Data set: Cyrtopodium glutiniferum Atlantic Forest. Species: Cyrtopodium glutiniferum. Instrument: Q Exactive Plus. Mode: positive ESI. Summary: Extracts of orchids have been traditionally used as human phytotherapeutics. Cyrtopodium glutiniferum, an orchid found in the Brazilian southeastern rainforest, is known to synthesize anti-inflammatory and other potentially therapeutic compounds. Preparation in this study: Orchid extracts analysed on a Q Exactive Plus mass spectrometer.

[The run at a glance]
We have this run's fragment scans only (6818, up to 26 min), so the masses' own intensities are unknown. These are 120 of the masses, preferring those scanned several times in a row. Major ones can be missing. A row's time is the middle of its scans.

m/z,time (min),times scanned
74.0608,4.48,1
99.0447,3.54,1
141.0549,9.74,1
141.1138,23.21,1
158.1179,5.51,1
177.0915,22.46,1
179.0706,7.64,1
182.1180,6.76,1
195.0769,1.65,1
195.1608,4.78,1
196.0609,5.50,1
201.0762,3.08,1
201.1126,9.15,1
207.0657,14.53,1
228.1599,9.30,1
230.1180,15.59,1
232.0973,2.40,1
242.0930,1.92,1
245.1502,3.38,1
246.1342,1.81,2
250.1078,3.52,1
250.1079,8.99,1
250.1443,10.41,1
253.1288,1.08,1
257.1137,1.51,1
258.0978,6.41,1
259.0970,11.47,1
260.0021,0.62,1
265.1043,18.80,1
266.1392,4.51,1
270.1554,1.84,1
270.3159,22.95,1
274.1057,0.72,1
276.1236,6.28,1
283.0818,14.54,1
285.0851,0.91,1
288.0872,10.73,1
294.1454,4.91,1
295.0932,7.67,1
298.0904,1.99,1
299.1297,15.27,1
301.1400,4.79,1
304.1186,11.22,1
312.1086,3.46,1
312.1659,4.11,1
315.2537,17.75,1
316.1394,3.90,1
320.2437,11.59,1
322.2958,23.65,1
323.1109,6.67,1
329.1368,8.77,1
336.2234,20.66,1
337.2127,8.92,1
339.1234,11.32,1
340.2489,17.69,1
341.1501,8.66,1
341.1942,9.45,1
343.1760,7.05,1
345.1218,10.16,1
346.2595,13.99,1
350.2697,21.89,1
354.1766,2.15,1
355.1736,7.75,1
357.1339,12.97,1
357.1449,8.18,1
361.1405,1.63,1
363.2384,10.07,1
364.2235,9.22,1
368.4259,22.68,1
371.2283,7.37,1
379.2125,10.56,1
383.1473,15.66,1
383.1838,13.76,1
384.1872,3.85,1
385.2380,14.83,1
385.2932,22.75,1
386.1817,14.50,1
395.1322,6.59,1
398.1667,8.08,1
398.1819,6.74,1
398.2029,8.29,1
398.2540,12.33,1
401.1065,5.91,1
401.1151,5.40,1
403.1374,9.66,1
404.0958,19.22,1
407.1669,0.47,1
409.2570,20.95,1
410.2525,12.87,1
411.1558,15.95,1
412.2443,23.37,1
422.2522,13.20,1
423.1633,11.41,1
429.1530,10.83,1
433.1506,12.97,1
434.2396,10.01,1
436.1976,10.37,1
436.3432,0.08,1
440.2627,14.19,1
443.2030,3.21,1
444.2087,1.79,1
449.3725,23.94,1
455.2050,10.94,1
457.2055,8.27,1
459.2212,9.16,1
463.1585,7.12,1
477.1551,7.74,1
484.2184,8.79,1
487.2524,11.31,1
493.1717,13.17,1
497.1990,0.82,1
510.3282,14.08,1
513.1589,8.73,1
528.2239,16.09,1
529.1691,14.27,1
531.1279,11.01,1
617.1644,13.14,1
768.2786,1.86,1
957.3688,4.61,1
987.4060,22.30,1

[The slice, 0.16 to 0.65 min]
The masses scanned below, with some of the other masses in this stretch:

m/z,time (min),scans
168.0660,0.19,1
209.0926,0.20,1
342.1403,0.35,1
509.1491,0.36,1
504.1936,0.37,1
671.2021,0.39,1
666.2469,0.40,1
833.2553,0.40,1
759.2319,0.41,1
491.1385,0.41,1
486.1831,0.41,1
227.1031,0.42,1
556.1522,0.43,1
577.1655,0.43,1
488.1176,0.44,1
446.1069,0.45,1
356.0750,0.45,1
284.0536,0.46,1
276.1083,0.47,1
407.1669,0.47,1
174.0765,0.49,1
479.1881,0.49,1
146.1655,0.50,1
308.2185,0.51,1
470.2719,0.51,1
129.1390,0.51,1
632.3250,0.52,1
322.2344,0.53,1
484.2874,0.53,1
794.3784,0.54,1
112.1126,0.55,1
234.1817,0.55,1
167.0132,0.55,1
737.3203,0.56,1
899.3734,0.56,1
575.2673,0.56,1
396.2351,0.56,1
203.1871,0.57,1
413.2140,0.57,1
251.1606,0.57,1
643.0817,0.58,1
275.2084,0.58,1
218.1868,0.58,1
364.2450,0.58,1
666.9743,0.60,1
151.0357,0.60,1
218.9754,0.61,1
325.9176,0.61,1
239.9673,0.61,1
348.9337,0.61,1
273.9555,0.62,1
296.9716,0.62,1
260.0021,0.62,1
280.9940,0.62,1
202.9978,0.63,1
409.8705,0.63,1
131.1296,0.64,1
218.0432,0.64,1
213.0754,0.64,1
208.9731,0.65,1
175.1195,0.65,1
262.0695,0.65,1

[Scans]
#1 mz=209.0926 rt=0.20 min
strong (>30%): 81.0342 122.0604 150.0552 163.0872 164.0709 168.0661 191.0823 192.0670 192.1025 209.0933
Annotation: Composition C10H13N2O3+; not identified further. Confidence 1.00.
Assigned peaks: 209.0933 = C10H13N2O3+ (precursor) | 192.0670 = C10H10NO3+ (NH3 lost) | 191.0823 = C10H11N2O2+ (H2O lost) | 168.0661 = C8H10NO3+ (C2H3N lost) | 164.0709 = C9H10NO2+ (CH3NO lost) | 163.0872 = C9H11N2O+ (CH2O2 lost) | 150.0552 = C8H8NO2+ (C2H5NO lost) | 122.0604 = C7H8NO+ (C3H5NO2 lost) | 81.0342 = C5H5O+ (C5H8N2O2 lost)

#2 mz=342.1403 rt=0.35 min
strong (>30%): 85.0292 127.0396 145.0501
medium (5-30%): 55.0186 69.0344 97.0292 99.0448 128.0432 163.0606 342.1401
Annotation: Ion C12H24NO10+, likely [M+NH4]+ of C12H20O10; structure open. Confidence 0.98.
Candidates for C12H20O10 [M+NH4]+, with the chance of each: 11% bis-fructose 2',1:2,1'-dianhydride, OCC1OC2(COC3(CO2)OC(CO)C(O)C3O)C(O)C1O | 10% OCC1OC(O)C(O)C(O)C1OC1OC2COC(C2O)C1O | 10% OCC1OC2OCC3(OCC(O)C(O)C3O)OC2C(O)C1O | 10% OCC1OC2OC3C(OC(CO)C(O)C3O)OC2C(O)C1O | 9% OCC1OC2OCC3(OC(CO)C(O)C3O)OC2C(O)C1O | 50% something else
Assigned peaks: 342.1401 = C12H24NO10+ (precursor) | 163.0606 = C6H11O5+ (C6H13NO5 lost) | 145.0501 = C6H9O4+ (C6H15NO6 lost) | 127.0396 = C6H7O3+ | 99.0448 = C5H7O2+ | 97.0292 = C5H5O2+ | 85.0292 = C4H5O2+ | 69.0344 = C4H5O+ | 55.0186 = C3H3O+

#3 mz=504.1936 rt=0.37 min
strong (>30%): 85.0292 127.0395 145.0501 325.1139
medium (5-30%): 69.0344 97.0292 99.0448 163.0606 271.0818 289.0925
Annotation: Ion C18H34NO15+, likely [M+NH4]+ of C18H30O15; structure open. Confidence 0.98.
Assigned peaks: 325.1139 = C12H21O10+ (C6H13NO5 lost) | 271.0818 = C12H15O7+ | 163.0606 = C6H11O5+ | 145.0501 = C6H9O4+ | 127.0395 = C6H7O3+ | 99.0448 = C5H7O2+ | 97.0292 = C5H5O2+ | 85.0292 = C4H5O2+ | 69.0344 = C4H5O+

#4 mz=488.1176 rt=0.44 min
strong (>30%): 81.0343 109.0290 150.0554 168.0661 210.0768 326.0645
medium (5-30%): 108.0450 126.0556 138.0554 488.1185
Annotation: Formula candidates: C27H22NO6S+ 0.76; C21H23NNaO11+ 0.23. If right, neutral C27H21NO6S, [M+H]+. Assuming C27H22NO6S+: peaks explained: 326.0645 C21H12NOS+, 210.0768 C10H12NO4+, 168.0661 C8H10NO3+, 150.0554 C8H8NO2+, 138.0554 C7H8NO2+, 126.0556 C6H8NO2+, 109.0290 C6H5O2+, 108.0450 C6H6NO+, 81.0343 C5H5O+. Precursor loses C6H10O5 to 326.0645.

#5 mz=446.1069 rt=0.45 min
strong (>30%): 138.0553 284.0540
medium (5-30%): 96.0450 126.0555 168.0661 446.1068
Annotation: Composition C14H25NO13P+; not identified further. Confidence 0.97.
Candidates for C14H26NO14P [M+H-H2O]+, with the chance of each: 8% beta-Galp-(1->4)-GlcpNAc6P, CC(=O)NC1C(O)OC(COP(=O)(O)O)C(OC2OC(CO)C(O)C(O)C2O)C1O | 6% beta-ManpNAc4P-(1->4)-Glcp, CC(=O)NC1C(OC2C(CO)OC(O)C(O)C2O)OC(CO)C(OP(=O)(O)O)C1O | 86% something else
Assigned peaks: 446.1068 = C14H25NO13P+ (precursor) | 284.0540 = C8H15NO8P+ (C6H10O5 lost) | 168.0661 = C8H10NO3+ | 138.0553 = C7H8NO2+ | 126.0555 = C6H8NO2+ | 96.0450 = C5H6NO+

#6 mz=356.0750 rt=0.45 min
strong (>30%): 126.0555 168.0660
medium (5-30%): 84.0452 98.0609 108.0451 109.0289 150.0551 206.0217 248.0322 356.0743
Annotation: Composition C11H19NO10P+; not identified further. Confidence 0.91.
Assigned peaks: 356.0743 = C11H19NO10P+ (precursor) | 248.0322 = C8H11NO6P+ (C3H8O4 lost) | 206.0217 = C6H9NO5P+ (C5H10O5 lost) | 168.0660 = C8H10NO3+ (C3H9O7P lost) | 150.0551 = C8H8NO2+ | 126.0555 = C6H8NO2+ | 109.0289 = C6H5O2+ | 108.0451 = C6H6NO+ | 98.0609 = C5H8NO+ | 84.0452 = C4H6NO+

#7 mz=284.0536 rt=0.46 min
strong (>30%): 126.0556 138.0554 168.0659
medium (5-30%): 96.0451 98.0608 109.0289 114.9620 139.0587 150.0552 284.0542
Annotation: Composition C8H15NO8P+; not identified further. Confidence 0.96. Class: Organooxygen compounds.
Assigned peaks: 284.0542 = C8H15NO8P+ (precursor) | 150.0552 = C8H8NO2+ | 138.0554 = C7H8NO2+ | 126.0556 = C6H8NO2+ (C2H7O6P lost) | 109.0289 = C6H5O2+ | 98.0608 = C5H8NO+ (C3H7O7P lost) | 96.0451 = C5H6NO+ (C3H9O7P lost)

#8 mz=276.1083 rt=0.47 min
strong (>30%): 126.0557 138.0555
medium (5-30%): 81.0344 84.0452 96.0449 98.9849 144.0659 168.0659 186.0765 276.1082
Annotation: Composition C11H18NO7+; not identified further. Confidence 1.00. Class: Organooxygen compounds.
Assigned peaks: 276.1082 = C11H18NO7+ (precursor) | 186.0765 = C8H12NO4+ (C3H6O3 lost) | 168.0659 = C8H10NO3+ (C3H8O4 lost) | 144.0659 = C6H10NO3+ (C5H8O4 lost) | 138.0555 = C7H8NO2+ (C4H10O5 lost) | 126.0557 = C6H8NO2+ (C5H10O5 lost) | 96.0449 = C5H6NO+ (C6H12O6 lost) | 84.0452 = C4H6NO+ (C7H12O6 lost) | 81.0344 = C5H5O+ (C6H13NO6 lost)

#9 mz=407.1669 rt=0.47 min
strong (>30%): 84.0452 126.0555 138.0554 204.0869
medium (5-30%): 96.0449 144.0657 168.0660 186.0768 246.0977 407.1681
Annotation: [M+H-H2O]+ of C16H28N2O11; best candidate, uncertain: NAGOS-2, CC(=O)NC1C(O)OC(CO)C(OC2OC(CO)C(O)C(O)C2NC(C)=O)C1O. Confidence 0.68.
Candidates for C16H28N2O11 [M+H-H2O]+, with the chance of each: 68% NAGOS-2, CC(=O)NC1C(O)OC(CO)C(OC2OC(CO)C(O)C(O)C2NC(C)=O)C1O | 7% GlcpNAc-(1->3)-GalpNAc, CC(=O)NC1C(OC2C(O)C(CO)OC(O)C2NC(C)=O)OC(CO)C(O)C1O | 3% CC(=O)NC1C(O)OC(COC2OC(CO)C(O)C(O)C2NC(C)=O)C(O)C1O | 22% something else
Assigned peaks: 407.1681 = C16H27N2O10+ (precursor) | 246.0977 = C10H16NO6+ (C6H11NO4 lost) | 204.0869 = C8H14NO5+ | 186.0768 = C8H12NO4+ | 168.0660 = C8H10NO3+ | 144.0657 = C6H10NO3+ | 138.0554 = C7H8NO2+ | 126.0555 = C6H8NO2+ | 96.0449 = C5H6NO+ | 84.0452 = C4H6NO+

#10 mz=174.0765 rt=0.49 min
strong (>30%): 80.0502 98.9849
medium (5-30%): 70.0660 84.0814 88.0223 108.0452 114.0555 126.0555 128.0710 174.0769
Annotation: Ion formula probably C7H12NO4+. Confidence 0.76.
Assigned peaks: 174.0769 = C7H12NO4+ (precursor) | 128.0710 = C6H10NO2+ (CH2O2 lost) | 126.0555 = C6H8NO2+ (CH4O2 lost) | 114.0555 = C5H8NO2+ (C2H4O2 lost) | 108.0452 = C6H6NO+ | 84.0814 = C5H10N+ (C2H2O4 lost) | 80.0502 = C5H6N+ (C2H6O4 lost) | 70.0660 = C4H8N+ (C3H4O4 lost)

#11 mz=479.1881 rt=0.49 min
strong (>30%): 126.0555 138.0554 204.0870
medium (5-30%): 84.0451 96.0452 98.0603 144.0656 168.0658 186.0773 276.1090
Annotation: [M+H-H2O]+ of C19H32N2O13; probably (NAG)(NAM)-None, CC(=O)NC1C(OC2C(CO)OC(O)C(NC(C)=O)C2OC(C)C(=O)O)OC(CO)C(O)C1O or a near isomer. Confidence 0.81. Class: Organooxygen compounds.
Candidates, with the chance of each: 24% (NAG)(NAM)-None, CC(=O)NC1C(OC2C(CO)OC(O)C(NC(C)=O)C2OC(C)C(=O)O)OC(CO)C(O)C1O as [M+H-H2O]+ | 7% (NAG)(anNAM)-None, CC(=O)NC1C(OC2C3COC(O3)C(NC(C)=O)C2OC(C)C(=O)O)OC(CO)C(O)C1O as [M+H]+ | 7% beta-MurNAc-(1->4)-GlcpNAc, CC(=O)NC1C(O)OC(CO)C(OC2OC(CO)C(O)C(OC(C)C(=O)O)C2NC(C)=O)C1O as [M+H-H2O]+ | 3% CC(=O)NC1C(OC(=O)C(C)OC2C(O)C(CO)OC(O)C2NC(C)=O)OC(CO)C(O)C1O as [M+H-H2O]+ | 59% something else
Assigned peaks: 276.1090 = C11H18NO7+ | 204.0870 = C8H14NO5+ | 186.0773 = C8H12NO4+ | 168.0658 = C8H10NO3+ | 144.0656 = C6H10NO3+ | 138.0554 = C7H8NO2+ | 126.0555 = C6H8NO2+ | 98.0603 = C5H8NO+ | 96.0452 = C5H6NO+ | 84.0451 = C4H6NO+

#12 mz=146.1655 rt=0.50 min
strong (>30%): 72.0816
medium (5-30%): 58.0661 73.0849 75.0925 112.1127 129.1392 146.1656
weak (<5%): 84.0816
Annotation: C7H19N3, seen as [M+H]+. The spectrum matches spermidine, NCCCCNCCCN (MSI level 2).
Assigned peaks: 146.1656 = C7H20N3+ (precursor) | 129.1392 = C7H17N2+ (NH3 lost) | 75.0925 = C3H11N2+ (C4H9N lost) | 72.0816 = C4H10N+ (C3H10N2 lost) | 58.0661 = C3H8N+ (C4H12N2 lost)

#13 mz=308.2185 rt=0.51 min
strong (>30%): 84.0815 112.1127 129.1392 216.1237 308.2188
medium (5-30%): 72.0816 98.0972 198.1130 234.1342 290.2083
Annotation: Ion C13H30N3O5+, likely [M+H]+ of C13H29N3O5; structure open. Confidence 0.94.
Assigned peaks: 308.2188 = C13H30N3O5+ (precursor) | 290.2083 = C13H28N3O4+ (H2O lost) | 234.1342 = C10H20NO5+ (C3H10N2 lost) | 216.1237 = C10H18NO4+ | 198.1130 = C10H16NO3+ | 129.1392 = C7H17N2+ (C6H13NO5 lost) | 112.1127 = C7H14N+ (C6H16N2O5 lost) | 98.0972 = C6H12N+ | 84.0815 = C5H10N+ | 72.0816 = C4H10N+

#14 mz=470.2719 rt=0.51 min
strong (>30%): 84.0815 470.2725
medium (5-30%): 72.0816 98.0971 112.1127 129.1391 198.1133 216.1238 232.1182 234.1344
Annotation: Ion C19H40N3O10+, likely [M+H]+ of C19H39N3O10; structure open. Confidence 0.93.
Candidates for C19H39N3O10 [M+H]+, with the chance of each: 11% O=C(CNCCCCNCCCNCC(=O)C(O)C(O)C(O)CO)C(O)C(O)C(O)CO | 3% NCCCNCCCCNCC(=O)C(O)C(OC1OC(CO)C(O)C(O)C1O)C(O)CO (in silico) | 86% something else
Assigned peaks: 470.2725 = C19H40N3O10+ (precursor) | 234.1344 = C10H20NO5+ | 232.1182 = C10H18NO5+ | 216.1238 = C10H18NO4+ | 198.1133 = C10H16NO3+ | 129.1391 = C7H17N2+ | 112.1127 = C7H14N+ | 98.0971 = C6H12N+ | 84.0815 = C5H10N+ | 72.0816 = C4H10N+

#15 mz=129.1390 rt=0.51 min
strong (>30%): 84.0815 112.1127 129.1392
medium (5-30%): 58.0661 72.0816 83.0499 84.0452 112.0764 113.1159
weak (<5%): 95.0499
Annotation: Elutes with scan 12, and the two masses fit one molecule, C7H19N3, as [M+H]+ there and [M+H-NH3]+ here. The ion is then C7H17N2+.
Candidates for C7H16N2 [M+H]+, with the chance of each: 14% 3-pyrrolidin-1-ylpropan-1-amine, NCCCN1CCCC1 | 4% 3-(butylideneamino)propan-1-amine, CCCC=NCCCN | 82% something else
Assigned peaks: 129.1392 = C7H17N2+ (precursor) | 112.1127 = C7H14N+ (NH3 lost) | 84.0815 = C5H10N+ (C2H7N lost) | 72.0816 = C4H10N+ (C3H7N lost) | 58.0661 = C3H8N+ (C4H9N lost)

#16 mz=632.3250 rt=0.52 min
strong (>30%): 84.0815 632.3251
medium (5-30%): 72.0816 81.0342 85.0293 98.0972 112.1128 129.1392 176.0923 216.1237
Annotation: Formula candidates: C25H50N3O15+ 0.21. Fragments with one fitting formula: 129.1392 C7H17N2+, 112.1128 C7H14N+, 98.0972 C6H12N+, 85.0293 C4H5O2+, 84.0815 C5H10N+, 81.0342 C5H5O+.

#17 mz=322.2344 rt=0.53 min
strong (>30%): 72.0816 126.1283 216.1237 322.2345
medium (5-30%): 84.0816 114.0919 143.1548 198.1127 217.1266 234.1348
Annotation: Ion C14H32N3O5+, likely [M+H]+ of C14H31N3O5; structure open. Confidence 0.92. Class: Organooxygen compounds.
Candidates for C14H31N3O5 [M+H]+, with the chance of each: 8% NCCCCNCCCCNCC(=O)C(O)C(O)C(O)CO (in silico) | 3% NCCCCNCCCCNCC1(O)OCC(O)C(O)C1O (in silico) | 89% something else
Assigned peaks: 322.2345 = C14H32N3O5+ (precursor) | 234.1348 = C10H20NO5+ (C4H12N2 lost) | 143.1548 = C8H19N2+ (C6H13NO5 lost) | 126.1283 = C8H16N+ (C6H16N2O5 lost) | 114.0919 = C6H12NO+ | 84.0816 = C5H10N+ | 72.0816 = C4H10N+

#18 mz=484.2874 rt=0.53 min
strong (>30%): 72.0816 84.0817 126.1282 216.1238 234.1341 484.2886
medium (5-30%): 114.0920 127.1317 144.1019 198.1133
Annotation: Fragments with one fitting formula: 126.1282 C8H16N+, 114.0920 C6H12NO+, 84.0817 C5H10N+, 72.0816 C4H10N+.

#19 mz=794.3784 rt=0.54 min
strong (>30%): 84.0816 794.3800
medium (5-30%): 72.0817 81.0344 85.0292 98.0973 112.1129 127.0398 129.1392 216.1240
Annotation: Fragments with one fitting formula: 129.1392 C7H17N2+, 127.0398 C6H7O3+, 112.1129 C7H14N+, 98.0973 C6H12N+, 85.0292 C4H5O2+, 84.0816 C5H10N+, 81.0344 C5H5O+.

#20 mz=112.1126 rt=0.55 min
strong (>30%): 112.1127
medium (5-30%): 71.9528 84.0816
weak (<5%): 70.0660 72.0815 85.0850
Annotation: Composition C7H14N+; not identified further. Confidence 0.99.
Candidates for C7H15NO [M+H-H2O]+, with the chance of each: 21% 4-(ethylamino)pentan-2-one, CCNC(C)CC(C)=O | 79% something else
Assigned peaks: 112.1127 = C7H14N+ (precursor) | 84.0816 = C5H10N+ (C2H4 lost) | 72.0815 = C4H10N+ (C3H4 lost) | 70.0660 = C4H8N+ (C3H6 lost)

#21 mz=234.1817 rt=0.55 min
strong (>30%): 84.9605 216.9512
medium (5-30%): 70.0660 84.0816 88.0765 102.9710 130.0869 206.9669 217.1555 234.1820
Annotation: Ion C10H24N3O3+, likely [M+H]+ of C10H23N3O3; structure open. Much of the strong signal is not assigned to this ion.

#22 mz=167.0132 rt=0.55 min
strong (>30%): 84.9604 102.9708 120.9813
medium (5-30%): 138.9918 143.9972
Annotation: Likely inorganic or metal-containing ion. Confidence 0.80.

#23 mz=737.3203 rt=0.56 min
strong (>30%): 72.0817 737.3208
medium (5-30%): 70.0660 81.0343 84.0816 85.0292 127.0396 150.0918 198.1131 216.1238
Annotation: Ion C28H53N2O20+, likely [M+H]+ of C28H52N2O20; structure open. Confidence 0.93.
Assigned peaks: 737.3208 = C28H53N2O20+ (precursor) | 216.1238 = C10H18NO4+ | 198.1131 = C10H16NO3+ | 150.0918 = C9H12NO+ | 127.0396 = C6H7O3+ | 85.0292 = C4H5O2+ | 84.0816 = C5H10N+ | 81.0343 = C5H5O+ | 72.0817 = C4H10N+ | 70.0660 = C4H8N+

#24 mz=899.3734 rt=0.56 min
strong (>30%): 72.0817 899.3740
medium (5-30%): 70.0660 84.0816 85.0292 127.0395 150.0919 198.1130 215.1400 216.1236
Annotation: Fragments with one fitting formula: 150.0919 C9H12NO+, 127.0395 C6H7O3+, 85.0292 C4H5O2+, 84.0816 C5H10N+.

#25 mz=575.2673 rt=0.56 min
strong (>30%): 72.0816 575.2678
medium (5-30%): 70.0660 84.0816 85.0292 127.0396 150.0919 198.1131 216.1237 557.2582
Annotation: Ion C22H43N2O15+, likely [M+H]+ of C22H42N2O15; structure open. Confidence 0.96.
Assigned peaks: 575.2678 = C22H43N2O15+ (precursor) | 557.2582 = C22H41N2O14+ (H2O lost) | 216.1237 = C10H18NO4+ | 198.1131 = C10H16NO3+ | 150.0919 = C9H12NO+ | 127.0396 = C6H7O3+ | 85.0292 = C4H5O2+ | 84.0816 = C5H10N+ | 72.0816 = C4H10N+ | 70.0660 = C4H8N+

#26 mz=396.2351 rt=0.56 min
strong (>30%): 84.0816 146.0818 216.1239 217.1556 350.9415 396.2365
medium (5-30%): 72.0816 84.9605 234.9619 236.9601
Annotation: Fragments with one fitting formula: 146.0818 C6H12NO3+, 84.0816 C5H10N+, 72.0816 C4H10N+.

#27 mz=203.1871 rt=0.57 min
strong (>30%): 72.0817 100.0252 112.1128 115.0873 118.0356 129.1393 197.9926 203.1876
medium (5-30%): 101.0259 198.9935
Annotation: Ion C9H23N4O+, likely [M+H]+ of C9H22N4O; structure open. Confidence 0.80.
Assigned peaks: 203.1876 = C9H23N4O+ (precursor) | 129.1393 = C7H17N2+ (C2H6N2O lost) | 115.0873 = C5H11N2O+ (C4H12N2 lost) | 112.1128 = C7H14N+ (C2H9N3O lost) | 72.0817 = C4H10N+ (C5H13N3O lost)

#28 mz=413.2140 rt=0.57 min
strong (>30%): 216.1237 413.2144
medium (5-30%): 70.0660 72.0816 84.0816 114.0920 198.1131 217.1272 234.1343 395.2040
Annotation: Ion C16H33N2O10+, likely [M+H]+ of C16H32N2O10; structure open. Confidence 0.97.
Assigned peaks: 413.2144 = C16H33N2O10+ (precursor) | 395.2040 = C16H31N2O9+ (H2O lost) | 234.1343 = C10H20NO5+ (C6H13NO5 lost) | 216.1237 = C10H18NO4+ (C6H15NO6 lost) | 198.1131 = C10H16NO3+ | 114.0920 = C6H12NO+ | 84.0816 = C5H10N+ | 72.0816 = C4H10N+ | 70.0660 = C4H8N+

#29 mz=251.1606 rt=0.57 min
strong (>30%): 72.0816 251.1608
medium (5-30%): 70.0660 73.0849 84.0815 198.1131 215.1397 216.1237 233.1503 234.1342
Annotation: Ion C10H23N2O5+, likely [M+H]+ of C10H22N2O5; structure open. Confidence 0.98.
Candidates for C10H22N2O5 [M+H]+, with the chance of each: 5% NCCCCNCC(=O)C(O)C(O)C(O)CO (in silico) | 4% NCCCCNC1C(O)OC(CO)C(O)C1O (in silico) | 4% NCCCCNCC1(O)OC(CO)C(O)C1O (in silico) | 3% NCCCCNC(C=O)C(O)C(O)C(O)CO (in silico) | 84% something else
Assigned peaks: 251.1608 = C10H23N2O5+ (precursor) | 234.1342 = C10H20NO5+ (NH3 lost) | 233.1503 = C10H21N2O4+ (H2O lost) | 216.1237 = C10H18NO4+ (H2O + NH3 lost) | 215.1397 = C10H19N2O3+ (2 H2O lost) | 198.1131 = C10H16NO3+ (2 H2O + NH3 lost) | 84.0815 = C5H10N+ (C5H13NO5 lost) | 72.0816 = C4H10N+ (C6H13NO5 lost) | 70.0660 = C4H8N+ (C6H15NO5 lost)

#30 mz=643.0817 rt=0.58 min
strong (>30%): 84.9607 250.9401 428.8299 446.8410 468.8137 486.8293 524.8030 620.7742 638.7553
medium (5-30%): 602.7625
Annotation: Likely inorganic or metal-containing ion. Confidence 0.65.

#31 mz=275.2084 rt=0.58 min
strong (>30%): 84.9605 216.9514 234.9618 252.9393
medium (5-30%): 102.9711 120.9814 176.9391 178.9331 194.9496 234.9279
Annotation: Ion formula probably C12H27N4O3+. This ion alone may not settle the call. Much of the strong signal is not assigned to this ion.

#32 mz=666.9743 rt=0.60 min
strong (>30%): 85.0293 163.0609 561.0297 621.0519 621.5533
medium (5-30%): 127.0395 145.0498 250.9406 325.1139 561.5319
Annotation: Fragments with one fitting formula: 163.0609 C6H11O5+, 127.0395 C6H7O3+, 85.0293 C4H5O2+.

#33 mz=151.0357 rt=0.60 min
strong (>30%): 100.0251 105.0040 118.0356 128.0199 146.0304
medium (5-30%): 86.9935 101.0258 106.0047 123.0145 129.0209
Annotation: Reads as magnesium adduct ion (MgC5H7N2O2+). Confidence 0.79.

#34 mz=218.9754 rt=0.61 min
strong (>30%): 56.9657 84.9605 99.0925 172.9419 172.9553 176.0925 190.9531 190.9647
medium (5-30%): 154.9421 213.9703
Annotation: Likely inorganic or metal-containing ion. Confidence 0.80.

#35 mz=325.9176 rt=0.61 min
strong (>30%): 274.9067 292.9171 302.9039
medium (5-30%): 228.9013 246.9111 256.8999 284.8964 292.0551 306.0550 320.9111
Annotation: Likely inorganic or metal-containing ion. Confidence 0.80.

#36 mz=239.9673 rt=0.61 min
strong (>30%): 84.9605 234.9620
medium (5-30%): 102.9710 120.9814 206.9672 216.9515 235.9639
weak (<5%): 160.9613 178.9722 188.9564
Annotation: Likely inorganic or metal-containing ion. Confidence 0.80.

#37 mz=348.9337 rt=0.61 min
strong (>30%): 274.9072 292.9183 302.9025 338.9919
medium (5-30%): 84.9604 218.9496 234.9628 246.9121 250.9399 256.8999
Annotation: Likely inorganic or metal-containing ion. Confidence 0.80.

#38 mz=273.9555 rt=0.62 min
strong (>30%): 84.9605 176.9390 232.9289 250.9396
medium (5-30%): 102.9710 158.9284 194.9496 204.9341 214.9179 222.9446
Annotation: Likely inorganic or metal-containing ion. Confidence 0.80.

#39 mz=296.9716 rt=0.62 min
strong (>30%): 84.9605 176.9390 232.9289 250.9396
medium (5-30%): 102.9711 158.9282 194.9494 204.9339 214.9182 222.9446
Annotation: Likely inorganic or metal-containing ion. Confidence 0.80.

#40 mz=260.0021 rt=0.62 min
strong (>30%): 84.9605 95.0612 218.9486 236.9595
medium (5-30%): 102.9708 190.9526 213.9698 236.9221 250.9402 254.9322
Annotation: Likely inorganic or metal-containing ion. Confidence 0.80.

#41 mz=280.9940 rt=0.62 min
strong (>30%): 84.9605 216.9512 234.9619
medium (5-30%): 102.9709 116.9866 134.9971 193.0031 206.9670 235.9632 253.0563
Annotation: Likely inorganic or metal-containing ion. Confidence 0.80.

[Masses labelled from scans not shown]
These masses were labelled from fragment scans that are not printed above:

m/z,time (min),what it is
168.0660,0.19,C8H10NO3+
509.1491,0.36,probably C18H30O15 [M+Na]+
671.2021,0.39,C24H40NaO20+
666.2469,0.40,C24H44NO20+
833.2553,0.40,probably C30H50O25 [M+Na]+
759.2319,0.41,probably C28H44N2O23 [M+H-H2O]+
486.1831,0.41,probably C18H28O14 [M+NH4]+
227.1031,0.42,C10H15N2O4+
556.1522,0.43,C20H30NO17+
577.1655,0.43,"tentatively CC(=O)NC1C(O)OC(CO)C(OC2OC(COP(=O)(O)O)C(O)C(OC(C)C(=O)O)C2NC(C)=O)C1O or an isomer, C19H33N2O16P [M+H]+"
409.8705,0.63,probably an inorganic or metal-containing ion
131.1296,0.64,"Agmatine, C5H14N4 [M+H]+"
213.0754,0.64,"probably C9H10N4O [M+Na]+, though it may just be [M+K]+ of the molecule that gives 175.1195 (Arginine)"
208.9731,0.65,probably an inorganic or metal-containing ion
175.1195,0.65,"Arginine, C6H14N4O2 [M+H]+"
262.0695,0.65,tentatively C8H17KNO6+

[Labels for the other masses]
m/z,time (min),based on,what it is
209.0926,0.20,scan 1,C10H13N2O3+
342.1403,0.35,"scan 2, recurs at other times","probably C12H20O10 [M+NH4]+ (perhaps background, or a peak's tail)"
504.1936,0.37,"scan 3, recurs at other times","probably C18H30O15 [M+NH4]+ (perhaps background, or a peak's tail)"
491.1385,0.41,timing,probably [M+Na]+ of the molecule that gives 486.1831 (C18H28O14)
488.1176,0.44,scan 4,no label
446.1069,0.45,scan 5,C14H25NO13P+
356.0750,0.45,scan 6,C11H19NO10P+
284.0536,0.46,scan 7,C8H15NO8P+
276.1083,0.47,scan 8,C11H18NO7+
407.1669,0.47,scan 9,"tentatively NAGOS-2, C16H28N2O11 [M+H-H2O]+"
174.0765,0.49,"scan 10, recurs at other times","tentatively C7H12NO4+ (perhaps background, or a peak's tail)"
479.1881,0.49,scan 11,"likely (NAG)(NAM)-None or an isomer, C19H32N2O13 [M+H-H2O]+"
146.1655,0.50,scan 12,"putatively spermidine, C7H19N3 [M+H]+"
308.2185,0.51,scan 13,probably C13H29N3O5 [M+H]+
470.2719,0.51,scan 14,probably C19H39N3O10 [M+H]+
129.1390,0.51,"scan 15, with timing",probably [M+H-NH3]+ of the molecule that gives 146.1655 (putatively spermidine)
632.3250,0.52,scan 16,no label
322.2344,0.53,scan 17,probably C14H31N3O5 [M+H]+
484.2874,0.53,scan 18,no label
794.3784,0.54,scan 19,no label
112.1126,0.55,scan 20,C7H14N+
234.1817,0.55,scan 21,probably C10H23N3O3 [M+H]+ (the spectrum may be mixed)
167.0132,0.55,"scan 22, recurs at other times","probably an inorganic or metal-containing ion (perhaps background, or a peak's tail)"
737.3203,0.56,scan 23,probably C28H52N2O20 [M+H]+
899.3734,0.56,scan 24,no label
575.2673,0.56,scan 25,probably C22H42N2O15 [M+H]+
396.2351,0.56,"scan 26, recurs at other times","no label (perhaps background, or a peak's tail)"
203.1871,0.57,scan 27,probably C9H22N4O [M+H]+
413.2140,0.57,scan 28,probably C16H32N2O10 [M+H]+
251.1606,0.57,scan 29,probably C10H22N2O5 [M+H]+
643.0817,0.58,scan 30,probably an inorganic or metal-containing ion
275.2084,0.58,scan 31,tentatively C12H27N4O3+ (the spectrum may be mixed)
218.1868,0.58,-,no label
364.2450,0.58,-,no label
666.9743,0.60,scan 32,no label
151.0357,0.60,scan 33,probably a magnesium adduct ion
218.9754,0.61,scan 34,probably an inorganic or metal-containing ion
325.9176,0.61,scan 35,probably an inorganic or metal-containing ion
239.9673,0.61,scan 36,probably an inorganic or metal-containing ion
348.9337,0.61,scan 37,probably an inorganic or metal-containing ion
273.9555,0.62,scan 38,probably an inorganic or metal-containing ion
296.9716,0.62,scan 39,probably an inorganic or metal-containing ion
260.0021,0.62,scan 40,probably an inorganic or metal-containing ion
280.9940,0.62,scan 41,probably an inorganic or metal-containing ion
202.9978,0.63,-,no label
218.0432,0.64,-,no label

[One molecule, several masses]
- At 0.41 min, 2 masses probably come from one molecule, C18H28O14: 486.1831 [M+NH4]+ and 491.1385 [M+Na]+.
- At 0.50 min, 2 masses probably come from one molecule, putatively spermidine (C7H19N3): 146.1655 [M+H]+ and 129.1390 [M+H-NH3]+.